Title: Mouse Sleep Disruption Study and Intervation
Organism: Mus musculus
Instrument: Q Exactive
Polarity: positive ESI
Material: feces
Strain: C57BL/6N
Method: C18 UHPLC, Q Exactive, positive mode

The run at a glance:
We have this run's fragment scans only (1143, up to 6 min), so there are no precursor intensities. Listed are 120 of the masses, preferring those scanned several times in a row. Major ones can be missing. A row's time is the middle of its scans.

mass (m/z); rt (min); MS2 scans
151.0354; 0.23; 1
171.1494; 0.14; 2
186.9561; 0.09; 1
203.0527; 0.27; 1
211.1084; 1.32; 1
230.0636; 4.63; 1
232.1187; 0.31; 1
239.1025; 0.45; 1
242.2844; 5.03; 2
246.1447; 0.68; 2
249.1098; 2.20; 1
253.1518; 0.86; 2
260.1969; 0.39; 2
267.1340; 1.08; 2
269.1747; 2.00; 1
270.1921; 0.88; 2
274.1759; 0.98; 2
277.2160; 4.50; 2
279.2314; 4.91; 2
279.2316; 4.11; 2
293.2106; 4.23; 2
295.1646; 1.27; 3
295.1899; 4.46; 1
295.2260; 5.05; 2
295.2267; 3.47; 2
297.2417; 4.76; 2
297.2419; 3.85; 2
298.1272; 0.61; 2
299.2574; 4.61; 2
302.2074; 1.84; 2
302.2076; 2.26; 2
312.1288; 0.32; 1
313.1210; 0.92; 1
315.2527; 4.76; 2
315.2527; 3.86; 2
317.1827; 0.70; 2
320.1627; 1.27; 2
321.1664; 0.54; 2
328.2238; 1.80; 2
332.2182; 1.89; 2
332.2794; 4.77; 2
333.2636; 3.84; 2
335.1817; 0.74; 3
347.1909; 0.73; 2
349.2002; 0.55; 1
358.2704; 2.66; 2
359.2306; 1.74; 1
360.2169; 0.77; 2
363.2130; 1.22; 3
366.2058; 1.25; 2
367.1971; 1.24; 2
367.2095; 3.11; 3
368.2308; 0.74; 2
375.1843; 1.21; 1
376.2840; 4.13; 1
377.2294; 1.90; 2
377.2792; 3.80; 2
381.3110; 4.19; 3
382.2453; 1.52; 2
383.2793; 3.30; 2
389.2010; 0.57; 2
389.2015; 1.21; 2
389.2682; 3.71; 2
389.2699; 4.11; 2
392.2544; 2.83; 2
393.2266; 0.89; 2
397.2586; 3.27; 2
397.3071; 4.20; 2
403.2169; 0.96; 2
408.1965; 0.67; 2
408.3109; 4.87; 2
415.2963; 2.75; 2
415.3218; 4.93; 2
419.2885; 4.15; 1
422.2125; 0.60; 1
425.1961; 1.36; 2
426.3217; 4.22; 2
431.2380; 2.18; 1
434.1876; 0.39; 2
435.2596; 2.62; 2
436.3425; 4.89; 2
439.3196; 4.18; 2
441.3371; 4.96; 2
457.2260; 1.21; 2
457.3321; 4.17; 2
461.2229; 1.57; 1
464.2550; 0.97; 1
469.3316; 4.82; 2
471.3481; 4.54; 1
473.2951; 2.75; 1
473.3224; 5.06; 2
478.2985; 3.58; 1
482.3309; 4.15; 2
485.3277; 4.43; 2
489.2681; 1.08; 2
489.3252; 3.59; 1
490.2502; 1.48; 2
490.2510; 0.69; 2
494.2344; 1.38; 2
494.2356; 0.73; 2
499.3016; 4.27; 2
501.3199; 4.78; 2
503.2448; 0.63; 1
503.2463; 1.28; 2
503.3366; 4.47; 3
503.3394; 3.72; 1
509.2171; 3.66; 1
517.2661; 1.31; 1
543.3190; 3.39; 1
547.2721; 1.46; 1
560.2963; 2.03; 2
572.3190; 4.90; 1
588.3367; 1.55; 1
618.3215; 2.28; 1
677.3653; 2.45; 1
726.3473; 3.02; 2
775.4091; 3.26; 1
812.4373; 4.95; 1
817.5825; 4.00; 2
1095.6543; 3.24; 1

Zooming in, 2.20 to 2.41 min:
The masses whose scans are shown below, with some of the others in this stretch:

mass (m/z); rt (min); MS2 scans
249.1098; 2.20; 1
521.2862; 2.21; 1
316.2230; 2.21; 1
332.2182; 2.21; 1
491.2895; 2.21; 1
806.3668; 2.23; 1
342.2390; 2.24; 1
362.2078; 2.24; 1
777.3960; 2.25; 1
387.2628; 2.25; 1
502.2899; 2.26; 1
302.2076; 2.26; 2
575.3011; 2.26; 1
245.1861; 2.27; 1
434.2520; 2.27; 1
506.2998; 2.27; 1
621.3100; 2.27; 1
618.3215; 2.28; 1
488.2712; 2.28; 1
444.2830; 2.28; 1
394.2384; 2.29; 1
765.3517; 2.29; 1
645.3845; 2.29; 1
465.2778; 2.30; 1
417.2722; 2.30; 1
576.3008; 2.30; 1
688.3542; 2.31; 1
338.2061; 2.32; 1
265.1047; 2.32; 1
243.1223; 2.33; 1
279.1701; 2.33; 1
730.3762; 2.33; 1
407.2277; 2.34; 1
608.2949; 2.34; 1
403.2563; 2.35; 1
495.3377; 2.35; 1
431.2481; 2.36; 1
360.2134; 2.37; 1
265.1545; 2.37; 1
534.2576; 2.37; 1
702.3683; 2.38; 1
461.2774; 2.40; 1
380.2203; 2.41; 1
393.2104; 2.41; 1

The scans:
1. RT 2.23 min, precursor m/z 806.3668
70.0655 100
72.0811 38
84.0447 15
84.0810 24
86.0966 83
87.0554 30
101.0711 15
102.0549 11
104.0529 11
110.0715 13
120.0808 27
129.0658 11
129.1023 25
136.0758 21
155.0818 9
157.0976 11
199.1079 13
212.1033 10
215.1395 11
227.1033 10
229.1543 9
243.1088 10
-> By mass alone: 155.0818 C7H11N2O2+, 129.0658 C5H9N2O2+, 102.0549 C4H8NO2+, 101.0711 C4H9N2O+, 87.0554 C3H7N2O+, 86.0966 C5H12N+, 84.0810 C5H10N+, 84.0447 C4H6NO+, 72.0811 C4H10N+, 70.0655 C4H8N+. Commonly read as 86.0966 (leucine or isoleucine immonium), 84.0810 (lysine or pipecolate immonium), 70.0655 (proline immonium), though other structures fit.

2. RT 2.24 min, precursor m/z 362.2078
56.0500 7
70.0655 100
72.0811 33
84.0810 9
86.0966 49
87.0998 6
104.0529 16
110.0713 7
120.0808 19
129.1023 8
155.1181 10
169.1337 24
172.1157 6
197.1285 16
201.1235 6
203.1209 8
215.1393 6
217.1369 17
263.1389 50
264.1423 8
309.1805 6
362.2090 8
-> C19H28N3O4+; most likely C19H27N3O4 as [M+H]+. No structure assigned. Estimated probability 0.79.
Candidates for C19H27N3O4 [M+H]+, with the chance of each: Pro-Phe-Val, CC(C)C(NC(=O)C(Cc1ccccc1)NC(=O)C1CCCN1)C(=O)O 0.09; Phe-Pro-Val, CC(C)C(NC(=O)C1CCCN1C(=O)C(N)Cc1ccccc1)C(=O)O 0.03; something else 0.88
Annotated peaks: 56.0500 = C3H6N+; 70.0655 = C4H8N+; 72.0811 = C4H10N+; 84.0810 = C5H10N+; 86.0966 = C5H12N+; 110.0713 = C5H8N3+; 155.1181 = C8H15N2O+; 169.1337 = C9H17N2O+ loss of C10H11NO3; 197.1285 = C10H17N2O2+ loss of C9H11NO2; 201.1235 = C9H17N2O3+ loss of C10H11NO; 215.1393 = C10H19N2O3+ loss of C9H9NO; 263.1389 = C14H19N2O3+ loss of C5H9NO; 309.1805 = C16H25N2O4+ loss of C3H3N; 362.2090 = C19H28N3O4+ precursor

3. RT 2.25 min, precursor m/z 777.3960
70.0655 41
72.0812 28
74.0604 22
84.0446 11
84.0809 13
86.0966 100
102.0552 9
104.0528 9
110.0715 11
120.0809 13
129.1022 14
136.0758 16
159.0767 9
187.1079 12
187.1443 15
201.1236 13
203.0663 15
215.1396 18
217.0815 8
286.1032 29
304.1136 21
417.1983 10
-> By mass alone: 159.0767 C6H11N2O3+, 102.0552 C4H8NO2+, 86.0966 C5H12N+, 84.0809 C5H10N+, 84.0446 C4H6NO+, 74.0604 C3H8NO+, 72.0812 C4H10N+, 70.0655 C4H8N+. Commonly read as 86.0966 (leucine or isoleucine immonium), 70.0655 (proline immonium), though other structures fit.

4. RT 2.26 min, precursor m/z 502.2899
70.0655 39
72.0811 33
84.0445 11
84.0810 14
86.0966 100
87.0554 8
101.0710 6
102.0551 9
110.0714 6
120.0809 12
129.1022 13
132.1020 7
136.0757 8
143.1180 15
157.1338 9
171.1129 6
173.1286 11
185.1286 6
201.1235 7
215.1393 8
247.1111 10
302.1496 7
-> C27H40N3O6+; most likely C27H39N3O6 as [M+H]+. No structure assigned. A better scan would help confirm this. Estimated probability 0.79.
Annotated peaks: 70.0655 = C4H8N+; 72.0811 = C4H10N+; 84.0445 = C4H6NO+; 84.0810 = C5H10N+; 86.0966 = C5H12N+; 87.0554 = C3H7N2O+; 101.0710 = C4H9N2O+; 102.0551 = C4H8NO2+; 110.0714 = C5H8N3+; 132.1020 = C6H14NO2+; 136.0757 = C8H10NO+; 143.1180 = C7H15N2O+; 157.1338 = C8H17N2O+; 171.1129 = C8H15N2O2+; 173.1286 = C8H17N2O2+; 185.1286 = C9H17N2O2+; 201.1235 = C9H17N2O3+; 215.1393 = C10H19N2O3+; 247.1111 = C18H15O+; 302.1496 = C16H20N3O3+

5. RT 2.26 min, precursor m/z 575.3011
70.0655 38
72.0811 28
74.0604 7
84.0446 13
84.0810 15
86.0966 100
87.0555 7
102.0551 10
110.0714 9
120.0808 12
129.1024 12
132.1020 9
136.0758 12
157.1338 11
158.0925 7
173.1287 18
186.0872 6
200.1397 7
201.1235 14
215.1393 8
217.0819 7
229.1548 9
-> Tentative composition C24H43N6O10+. A better scan would help confirm this. Estimated probability 0.73.
Annotated peaks: 70.0655 = C4H8N+; 72.0811 = C4H10N+; 74.0604 = C3H8NO+; 84.0446 = C4H6NO+; 84.0810 = C5H10N+; 86.0966 = C5H12N+; 87.0555 = C3H7N2O+; 102.0551 = C4H8NO2+; 110.0714 = C5H8N3+; 132.1020 = C6H14NO2+; 136.0758 = C8H10NO+; 157.1338 = C8H17N2O+; 158.0925 = C6H12N3O2+; 173.1287 = C8H17N2O2+; 186.0872 = C7H12N3O3+; 200.1397 = C9H18N3O2+; 201.1235 = C9H17N2O3+; 215.1393 = C10H19N2O3+; 217.0819 = C8H13N2O5+; 229.1548 = C11H21N2O3+

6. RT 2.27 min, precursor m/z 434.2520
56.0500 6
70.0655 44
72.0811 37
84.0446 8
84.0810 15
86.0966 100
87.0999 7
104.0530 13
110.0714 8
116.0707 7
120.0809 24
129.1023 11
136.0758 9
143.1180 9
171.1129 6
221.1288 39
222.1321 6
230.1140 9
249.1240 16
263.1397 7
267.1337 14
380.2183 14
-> By mass alone: 116.0707 C5H10NO2+, 86.0966 C5H12N+, 84.0810 C5H10N+, 84.0446 C4H6NO+, 72.0811 C4H10N+, 70.0655 C4H8N+, 56.0500 C3H6N+. Commonly read as 86.0966 (leucine or isoleucine immonium), 84.0810 (lysine or pipecolate immonium), 70.0655 (proline immonium), though other structures fit.

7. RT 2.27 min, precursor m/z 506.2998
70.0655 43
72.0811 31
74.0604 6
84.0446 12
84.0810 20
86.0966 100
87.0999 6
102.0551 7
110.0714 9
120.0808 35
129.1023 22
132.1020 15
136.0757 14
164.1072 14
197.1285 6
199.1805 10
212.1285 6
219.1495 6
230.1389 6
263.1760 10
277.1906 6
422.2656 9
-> Tentative composition C25H40N5O6+. A better scan would help confirm this. Estimated probability 0.71.
Candidates for C25H39N5O6 [M+H]+, with the chance of each: CCC(C)C(N)C(=O)NC(C(=O)NC(CCC(N)=O)C(=O)NC(Cc1ccccc1)C(=O)O)C(C)C (in silico) 0.12; something else 0.88
Annotated peaks: 70.0655 = C4H8N+; 72.0811 = C4H10N+; 74.0604 = C3H8NO+; 84.0446 = C4H6NO+; 84.0810 = C5H10N+; 86.0966 = C5H12N+; 102.0551 = C4H8NO2+; 110.0714 = C5H8N3+; 132.1020 = C6H14NO2+; 136.0757 = C8H10NO+; 164.1072 = C10H14NO+; 197.1285 = C10H17N2O2+; 199.1805 = C11H23N2O+; 212.1285 = C11H18NO3+; 219.1495 = C13H19N2O+; 230.1389 = C11H20NO4+; 263.1760 = C15H23N2O2+; 277.1906 = C16H25N2O2+; 422.2656 = C22H36N3O5+ loss of C3H4N2O

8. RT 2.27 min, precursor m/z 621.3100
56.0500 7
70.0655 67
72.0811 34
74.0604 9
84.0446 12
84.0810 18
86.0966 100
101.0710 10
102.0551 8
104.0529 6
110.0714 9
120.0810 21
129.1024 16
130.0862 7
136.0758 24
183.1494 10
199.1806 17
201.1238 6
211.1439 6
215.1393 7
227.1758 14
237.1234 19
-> Tentative composition C30H45N4O10+. This ion alone may not settle the call. Estimated probability 0.62.
Annotated peaks: 56.0500 = C3H6N+; 70.0655 = C4H8N+; 72.0811 = C4H10N+; 74.0604 = C3H8NO+; 84.0446 = C4H6NO+; 84.0810 = C5H10N+; 86.0966 = C5H12N+; 101.0710 = C4H9N2O+; 102.0551 = C4H8NO2+; 110.0714 = C5H8N3+; 130.0862 = C6H12NO2+; 136.0758 = C8H10NO+; 183.1494 = C10H19N2O+; 199.1806 = C11H23N2O+; 201.1238 = C9H17N2O3+; 211.1439 = C11H19N2O2+; 215.1393 = C10H19N2O3+; 227.1758 = C12H23N2O2+; 237.1234 = C12H17N2O3+

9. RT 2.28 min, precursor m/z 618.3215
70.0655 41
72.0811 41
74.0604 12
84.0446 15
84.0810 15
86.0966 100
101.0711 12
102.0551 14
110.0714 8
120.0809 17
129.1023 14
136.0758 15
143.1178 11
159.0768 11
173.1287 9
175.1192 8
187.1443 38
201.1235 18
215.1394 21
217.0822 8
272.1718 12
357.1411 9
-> By mass alone: 159.0768 C6H11N2O3+, 110.0714 C5H8N3+, 102.0551 C4H8NO2+, 101.0711 C4H9N2O+, 86.0966 C5H12N+, 84.0810 C5H10N+, 84.0446 C4H6NO+, 74.0604 C3H8NO+, 72.0811 C4H10N+, 70.0655 C4H8N+. Commonly read as 86.0966 (leucine or isoleucine immonium), 70.0655 (proline immonium), though other structures fit.

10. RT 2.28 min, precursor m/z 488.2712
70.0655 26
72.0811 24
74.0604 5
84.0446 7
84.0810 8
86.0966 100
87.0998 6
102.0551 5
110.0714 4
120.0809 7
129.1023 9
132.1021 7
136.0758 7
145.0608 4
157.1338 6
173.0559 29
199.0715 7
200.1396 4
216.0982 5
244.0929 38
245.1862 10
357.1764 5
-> Tentative composition C21H38N5O8+. Estimated probability 0.61.
Annotated peaks: 70.0655 = C4H8N+; 72.0811 = C4H10N+; 74.0604 = C3H8NO+; 84.0446 = C4H6NO+; 84.0810 = C5H10N+; 86.0966 = C5H12N+; 102.0551 = C4H8NO2+; 110.0714 = C5H8N3+; 132.1021 = C6H14NO2+; 136.0758 = C8H10NO+; 145.0608 = C5H9N2O3+; 157.1338 = C8H17N2O+; 173.0559 = C6H9N2O4+; 199.0715 = C8H11N2O4+; 200.1396 = C9H18N3O2+; 216.0982 = C8H14N3O4+; 244.0929 = C9H14N3O5+; 245.1862 = C12H25N2O3+; 357.1764 = C15H25N4O6+ loss of C6H13NO2

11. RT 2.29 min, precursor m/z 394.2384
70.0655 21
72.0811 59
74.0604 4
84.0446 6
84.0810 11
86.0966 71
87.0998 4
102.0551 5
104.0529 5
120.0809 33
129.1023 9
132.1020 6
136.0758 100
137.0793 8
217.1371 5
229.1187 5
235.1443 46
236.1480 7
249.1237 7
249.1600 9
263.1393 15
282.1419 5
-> By mass alone: 86.0966 C5H12N+, 84.0810 C5H10N+, 84.0446 C4H6NO+, 72.0811 C4H10N+, 70.0655 C4H8N+. Commonly read as 86.0966 (leucine or isoleucine immonium), 70.0655 (proline immonium), though other structures fit.

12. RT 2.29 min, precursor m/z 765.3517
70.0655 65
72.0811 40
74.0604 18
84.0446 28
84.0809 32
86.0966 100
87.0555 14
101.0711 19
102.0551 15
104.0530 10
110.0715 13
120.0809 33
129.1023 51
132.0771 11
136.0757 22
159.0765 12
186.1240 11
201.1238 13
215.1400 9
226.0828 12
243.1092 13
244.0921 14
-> By mass alone: 159.0765 C6H11N2O3+, 102.0551 C4H8NO2+, 101.0711 C4H9N2O+, 87.0555 C3H7N2O+, 86.0966 C5H12N+, 84.0809 C5H10N+, 84.0446 C4H6NO+, 74.0604 C3H8NO+, 72.0811 C4H10N+, 70.0655 C4H8N+. Commonly read as 86.0966 (leucine or isoleucine immonium), 84.0809 (lysine or pipecolate immonium), 84.0446 (glutamate or glutamine fragment), though other structures fit.

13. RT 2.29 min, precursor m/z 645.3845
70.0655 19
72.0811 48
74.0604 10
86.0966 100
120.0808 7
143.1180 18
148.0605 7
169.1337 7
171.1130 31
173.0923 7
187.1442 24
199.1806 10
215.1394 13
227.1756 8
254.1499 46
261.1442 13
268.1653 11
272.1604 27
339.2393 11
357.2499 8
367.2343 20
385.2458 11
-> C29H53N6O10+; most likely C29H52N6O10 as [M+H]+. No structure assigned. Estimated probability 0.76.
Annotated peaks: 70.0655 = C4H8N+; 72.0811 = C4H10N+; 74.0604 = C3H8NO+; 86.0966 = C5H12N+; 143.1180 = C7H15N2O+; 148.0605 = C5H10NO4+; 169.1337 = C9H17N2O+; 171.1130 = C8H15N2O2+; 173.0923 = C7H13N2O3+; 187.1442 = C9H19N2O2+; 199.1806 = C11H23N2O+; 215.1394 = C10H19N2O3+; 227.1756 = C12H23N2O2+; 254.1499 = C12H20N3O3+; 261.1442 = C11H21N2O5+; 268.1653 = C13H22N3O3+; 272.1604 = C12H22N3O4+; 357.2499 = C17H33N4O4+

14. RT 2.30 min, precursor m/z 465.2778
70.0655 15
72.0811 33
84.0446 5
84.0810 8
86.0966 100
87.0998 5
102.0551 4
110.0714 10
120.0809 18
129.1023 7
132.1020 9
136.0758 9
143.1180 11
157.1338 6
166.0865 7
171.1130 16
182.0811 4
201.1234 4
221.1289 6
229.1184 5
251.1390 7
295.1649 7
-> Formula candidates: C25H41N2O4S+ 0.25. By mass alone: 157.1338 C8H17N2O+, 86.0966 C5H12N+, 84.0810 C5H10N+, 84.0446 C4H6NO+, 72.0811 C4H10N+, 70.0655 C4H8N+. Commonly read as 86.0966 (leucine or isoleucine immonium), though other structures fit.

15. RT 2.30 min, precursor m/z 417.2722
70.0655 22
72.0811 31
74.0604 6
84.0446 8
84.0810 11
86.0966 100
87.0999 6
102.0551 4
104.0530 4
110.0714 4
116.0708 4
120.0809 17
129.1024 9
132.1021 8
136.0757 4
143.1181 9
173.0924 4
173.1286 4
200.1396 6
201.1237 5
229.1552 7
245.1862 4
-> C19H37N4O6+; most likely C19H36N4O6 as [M+H]+. No structure assigned. Estimated probability 0.87.
Annotated peaks: 70.0655 = C4H8N+; 72.0811 = C4H10N+; 74.0604 = C3H8NO+; 84.0446 = C4H6NO+; 84.0810 = C5H10N+; 86.0966 = C5H12N+; 102.0551 = C4H8NO2+; 132.1021 = C6H14NO2+; 143.1181 = C7H15N2O+; 200.1396 = C9H18N3O2+; 201.1237 = C9H17N2O3+; 229.1552 = C11H21N2O3+ loss of C8H16N2O3; 245.1862 = C12H25N2O3+ loss of C7H12N2O3

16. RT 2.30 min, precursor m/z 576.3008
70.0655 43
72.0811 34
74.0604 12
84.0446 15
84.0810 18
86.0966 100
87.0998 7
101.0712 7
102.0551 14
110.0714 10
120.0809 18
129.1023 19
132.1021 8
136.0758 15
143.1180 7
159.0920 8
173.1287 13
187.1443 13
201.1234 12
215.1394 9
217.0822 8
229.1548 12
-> Tentative composition C26H43N5NaO8+. This ion alone may not settle the call. Estimated probability 0.54.
Annotated peaks: 70.0655 = C4H8N+; 72.0811 = C4H10N+; 74.0604 = C3H8NO+; 84.0446 = C4H6NO+; 84.0810 = C5H10N+; 86.0966 = C5H12N+; 101.0712 = C4H9N2O+; 102.0551 = C4H8NO2+; 110.0714 = C5H8N3+; 132.1021 = C6H14NO2+; 136.0758 = C8H10NO+; 143.1180 = C7H15N2O+; 159.0920 = C10H11N2+; 173.1287 = C8H17N2O2+; 187.1443 = C9H19N2O2+; 201.1234 = C9H17N2O3+; 215.1394 = C10H19N2O3+; 217.0822 = C8H13N2O5+; 229.1548 = C11H21N2O3+

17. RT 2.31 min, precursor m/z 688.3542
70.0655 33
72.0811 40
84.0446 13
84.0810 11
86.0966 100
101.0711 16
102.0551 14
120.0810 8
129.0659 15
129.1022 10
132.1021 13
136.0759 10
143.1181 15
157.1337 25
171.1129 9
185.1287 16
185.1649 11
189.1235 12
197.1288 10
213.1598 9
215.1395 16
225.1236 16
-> By mass alone: 157.1337 C8H17N2O+, 143.1181 C7H15N2O+, 136.0759 C8H10NO+, 132.1021 C6H14NO2+, 129.0659 C5H9N2O2+, 102.0551 C4H8NO2+, 101.0711 C4H9N2O+, 86.0966 C5H12N+, 84.0810 C5H10N+, 84.0446 C4H6NO+, 72.0811 C4H10N+, 70.0655 C4H8N+. Commonly read as 86.0966 (leucine or isoleucine immonium), 70.0655 (proline immonium), though other structures fit.

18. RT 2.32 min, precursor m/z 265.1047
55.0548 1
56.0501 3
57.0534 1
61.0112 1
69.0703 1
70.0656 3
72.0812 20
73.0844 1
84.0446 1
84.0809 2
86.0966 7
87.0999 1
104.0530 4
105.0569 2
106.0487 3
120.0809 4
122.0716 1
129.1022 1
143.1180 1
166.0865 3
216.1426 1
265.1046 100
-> By mass alone: 86.0966 C5H12N+, 84.0809 C5H10N+, 72.0812 C4H10N+, 70.0656 C4H8N+, 56.0501 C3H6N+, 55.0548 C4H7+. Commonly read as 86.0966 (leucine or isoleucine immonium), 70.0656 (proline immonium), though other structures fit.

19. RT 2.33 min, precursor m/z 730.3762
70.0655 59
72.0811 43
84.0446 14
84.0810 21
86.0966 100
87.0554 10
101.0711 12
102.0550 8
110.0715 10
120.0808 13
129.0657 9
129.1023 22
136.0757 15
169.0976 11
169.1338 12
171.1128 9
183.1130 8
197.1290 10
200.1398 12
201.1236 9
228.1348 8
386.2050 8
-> By mass alone: 129.0657 C5H9N2O2+, 102.0550 C4H8NO2+, 101.0711 C4H9N2O+, 87.0554 C3H7N2O+, 86.0966 C5H12N+, 84.0810 C5H10N+, 84.0446 C4H6NO+, 72.0811 C4H10N+, 70.0655 C4H8N+. Commonly read as 86.0966 (leucine or isoleucine immonium), 84.0810 (lysine or pipecolate immonium), 70.0655 (proline immonium), though other structures fit.

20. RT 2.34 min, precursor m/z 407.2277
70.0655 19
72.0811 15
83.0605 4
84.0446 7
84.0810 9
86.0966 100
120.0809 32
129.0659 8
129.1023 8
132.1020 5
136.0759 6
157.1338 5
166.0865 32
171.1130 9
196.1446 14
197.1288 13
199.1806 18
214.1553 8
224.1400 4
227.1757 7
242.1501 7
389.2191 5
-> Tentatively Leu-Gln-Phe, CC(C)CC(N)C(=O)NC(CCC(N)=O)C(=O)NC(Cc1ccccc1)C(=O)O or a related isomer (C20H30N4O5, [M+H]+). A better scan would help confirm this. Estimated probability 0.51.
Annotated peaks: 70.0655 = C4H8N+; 72.0811 = C4H10N+; 83.0605 = C4H7N2+; 84.0446 = C4H6NO+; 84.0810 = C5H10N+; 86.0966 = C5H12N+; 129.0659 = C5H9N2O2+; 132.1020 = C6H14NO2+; 136.0759 = C8H10NO+; 157.1338 = C8H17N2O+; 166.0865 = C9H12NO2+; 171.1130 = C8H15N2O2+; 196.1446 = C10H18N3O+; 197.1288 = C10H17N2O2+; 199.1806 = C11H23N2O+; 214.1553 = C10H20N3O2+ loss of C10H11NO3; 224.1400 = C11H18N3O2+ loss of C9H13NO3; 227.1757 = C12H23N2O2+ loss of C8H8N2O3; 242.1501 = C11H20N3O3+ loss of C9H11NO2; 389.2191 = C20H29N4O4+ loss of H2O

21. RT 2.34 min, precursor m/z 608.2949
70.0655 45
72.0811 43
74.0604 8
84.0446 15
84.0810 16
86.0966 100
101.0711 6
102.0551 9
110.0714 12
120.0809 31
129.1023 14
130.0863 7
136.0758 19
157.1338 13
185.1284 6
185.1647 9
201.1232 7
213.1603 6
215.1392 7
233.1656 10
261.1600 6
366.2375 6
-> By mass alone: 157.1338 C8H17N2O+, 110.0714 C5H8N3+, 102.0551 C4H8NO2+, 101.0711 C4H9N2O+, 86.0966 C5H12N+, 84.0810 C5H10N+, 84.0446 C4H6NO+, 74.0604 C3H8NO+, 72.0811 C4H10N+, 70.0655 C4H8N+. Commonly read as 86.0966 (leucine or isoleucine immonium), 84.0810 (lysine or pipecolate immonium), 70.0655 (proline immonium), though other structures fit.

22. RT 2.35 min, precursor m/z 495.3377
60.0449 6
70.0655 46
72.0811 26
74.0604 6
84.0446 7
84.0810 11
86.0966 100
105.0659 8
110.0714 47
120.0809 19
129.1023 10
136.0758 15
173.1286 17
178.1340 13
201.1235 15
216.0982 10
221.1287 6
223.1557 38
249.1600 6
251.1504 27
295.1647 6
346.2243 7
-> By mass alone: 105.0659 C3H9N2O2+, 86.0966 C5H12N+, 84.0810 C5H10N+, 84.0446 C4H6NO+, 74.0604 C3H8NO+, 72.0811 C4H10N+, 70.0655 C4H8N+, 60.0449 C2H6NO+. Commonly read as 86.0966 (leucine or isoleucine immonium), 70.0655 (proline immonium), though other structures fit.

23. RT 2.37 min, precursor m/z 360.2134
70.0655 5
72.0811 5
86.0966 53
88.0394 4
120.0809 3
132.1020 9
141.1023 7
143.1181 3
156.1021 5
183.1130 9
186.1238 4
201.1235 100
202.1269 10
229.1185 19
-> C16H30N3O6+; most likely C16H29N3O6 as [M+H]+. No structure assigned. Estimated probability 0.99.
Candidates for C16H29N3O6 [M+H]+, with the chance of each: Asp-Ile-Ile, CCC(C)C(NC(=O)C(NC(=O)C(N)CC(=O)O)C(C)CC)C(=O)O 0.11; Asp-Leu-Ile, CCC(C)C(NC(=O)C(CC(C)C)NC(=O)C(N)CC(=O)O)C(=O)O 0.08; Asp-Leu-Leu, CC(C)CC(NC(=O)C(CC(C)C)NC(=O)C(N)CC(=O)O)C(=O)O 0.07; Asp-Ile-Leu, CCC(C)C(NC(=O)C(N)CC(=O)O)C(=O)NC(CC(C)C)C(=O)O 0.07; something else 0.67
Annotated peaks: 70.0655 = C4H8N+; 72.0811 = C4H10N+; 86.0966 = C5H12N+; 132.1020 = C6H14NO2+; 141.1023 = C7H13N2O+; 156.1021 = C8H14NO2+; 183.1130 = C9H15N2O2+ loss of C7H15NO4; 186.1238 = C8H16N3O2+ loss of C8H14O4; 201.1235 = C9H17N2O3+ loss of C7H13NO3; 229.1185 = C10H17N2O4+ loss of C6H13NO2

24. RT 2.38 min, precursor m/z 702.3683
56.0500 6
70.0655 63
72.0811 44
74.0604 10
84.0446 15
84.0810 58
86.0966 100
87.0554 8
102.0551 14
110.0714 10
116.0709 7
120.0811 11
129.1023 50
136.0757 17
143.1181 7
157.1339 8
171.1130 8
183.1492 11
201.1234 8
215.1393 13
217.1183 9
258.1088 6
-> By mass alone: 157.1339 C8H17N2O+, 116.0709 C5H10NO2+, 102.0551 C4H8NO2+, 87.0554 C3H7N2O+, 86.0966 C5H12N+, 84.0810 C5H10N+, 84.0446 C4H6NO+, 74.0604 C3H8NO+, 72.0811 C4H10N+, 70.0655 C4H8N+, 56.0500 C3H6N+. Commonly read as 86.0966 (leucine or isoleucine immonium), 84.0810 (lysine or pipecolate immonium), 84.0446 (glutamate or glutamine fragment), though other structures fit.

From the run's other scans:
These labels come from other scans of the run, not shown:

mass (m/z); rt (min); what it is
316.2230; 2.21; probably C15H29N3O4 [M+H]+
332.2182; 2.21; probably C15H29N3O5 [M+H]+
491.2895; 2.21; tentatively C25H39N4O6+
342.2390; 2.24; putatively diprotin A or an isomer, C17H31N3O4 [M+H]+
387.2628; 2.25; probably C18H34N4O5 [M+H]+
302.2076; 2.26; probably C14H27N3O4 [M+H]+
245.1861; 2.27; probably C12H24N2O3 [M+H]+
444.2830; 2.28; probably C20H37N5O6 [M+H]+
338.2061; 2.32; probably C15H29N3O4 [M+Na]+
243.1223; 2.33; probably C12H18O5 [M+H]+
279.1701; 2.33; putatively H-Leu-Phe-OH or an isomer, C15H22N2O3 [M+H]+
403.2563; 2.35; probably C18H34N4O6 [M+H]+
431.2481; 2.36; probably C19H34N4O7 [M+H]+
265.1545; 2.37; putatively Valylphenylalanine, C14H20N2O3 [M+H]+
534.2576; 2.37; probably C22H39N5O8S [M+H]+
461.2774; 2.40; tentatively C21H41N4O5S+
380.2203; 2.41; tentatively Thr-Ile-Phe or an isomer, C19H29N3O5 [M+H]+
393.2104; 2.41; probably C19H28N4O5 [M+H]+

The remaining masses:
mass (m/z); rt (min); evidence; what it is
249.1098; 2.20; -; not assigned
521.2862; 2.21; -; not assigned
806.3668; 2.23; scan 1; not assigned
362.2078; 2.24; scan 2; probably C19H27N3O4 [M+H]+
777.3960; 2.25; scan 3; not assigned
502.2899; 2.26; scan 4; probably C27H39N3O6 [M+H]+
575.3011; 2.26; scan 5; tentatively C24H43N6O10+
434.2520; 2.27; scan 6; not assigned
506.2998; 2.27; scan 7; tentatively C25H40N5O6+
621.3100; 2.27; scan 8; tentatively C30H45N4O10+
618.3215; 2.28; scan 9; not assigned
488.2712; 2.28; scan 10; tentatively C21H38N5O8+
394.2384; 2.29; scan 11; not assigned
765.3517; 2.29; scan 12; not assigned
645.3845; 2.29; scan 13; probably C29H52N6O10 [M+H]+
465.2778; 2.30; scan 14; not assigned
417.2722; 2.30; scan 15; probably C19H36N4O6 [M+H]+
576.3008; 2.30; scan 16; tentatively C26H43N5NaO8+
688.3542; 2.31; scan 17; not assigned
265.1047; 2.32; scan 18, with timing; probably [M+Na]+ of the molecule that gives 243.1223 (C12H18O5)
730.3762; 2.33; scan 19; not assigned
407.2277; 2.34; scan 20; tentatively Leu-Gln-Phe or an isomer, C20H30N4O5 [M+H]+
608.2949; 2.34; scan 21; not assigned
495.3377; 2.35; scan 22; not assigned
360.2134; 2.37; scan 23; probably C16H29N3O6 [M+H]+
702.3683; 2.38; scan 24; not assigned

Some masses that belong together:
- At 2.33 min, 2 masses probably come from one molecule, C12H18O5: 243.1223 [M+H]+ and 265.1047 [M+Na]+.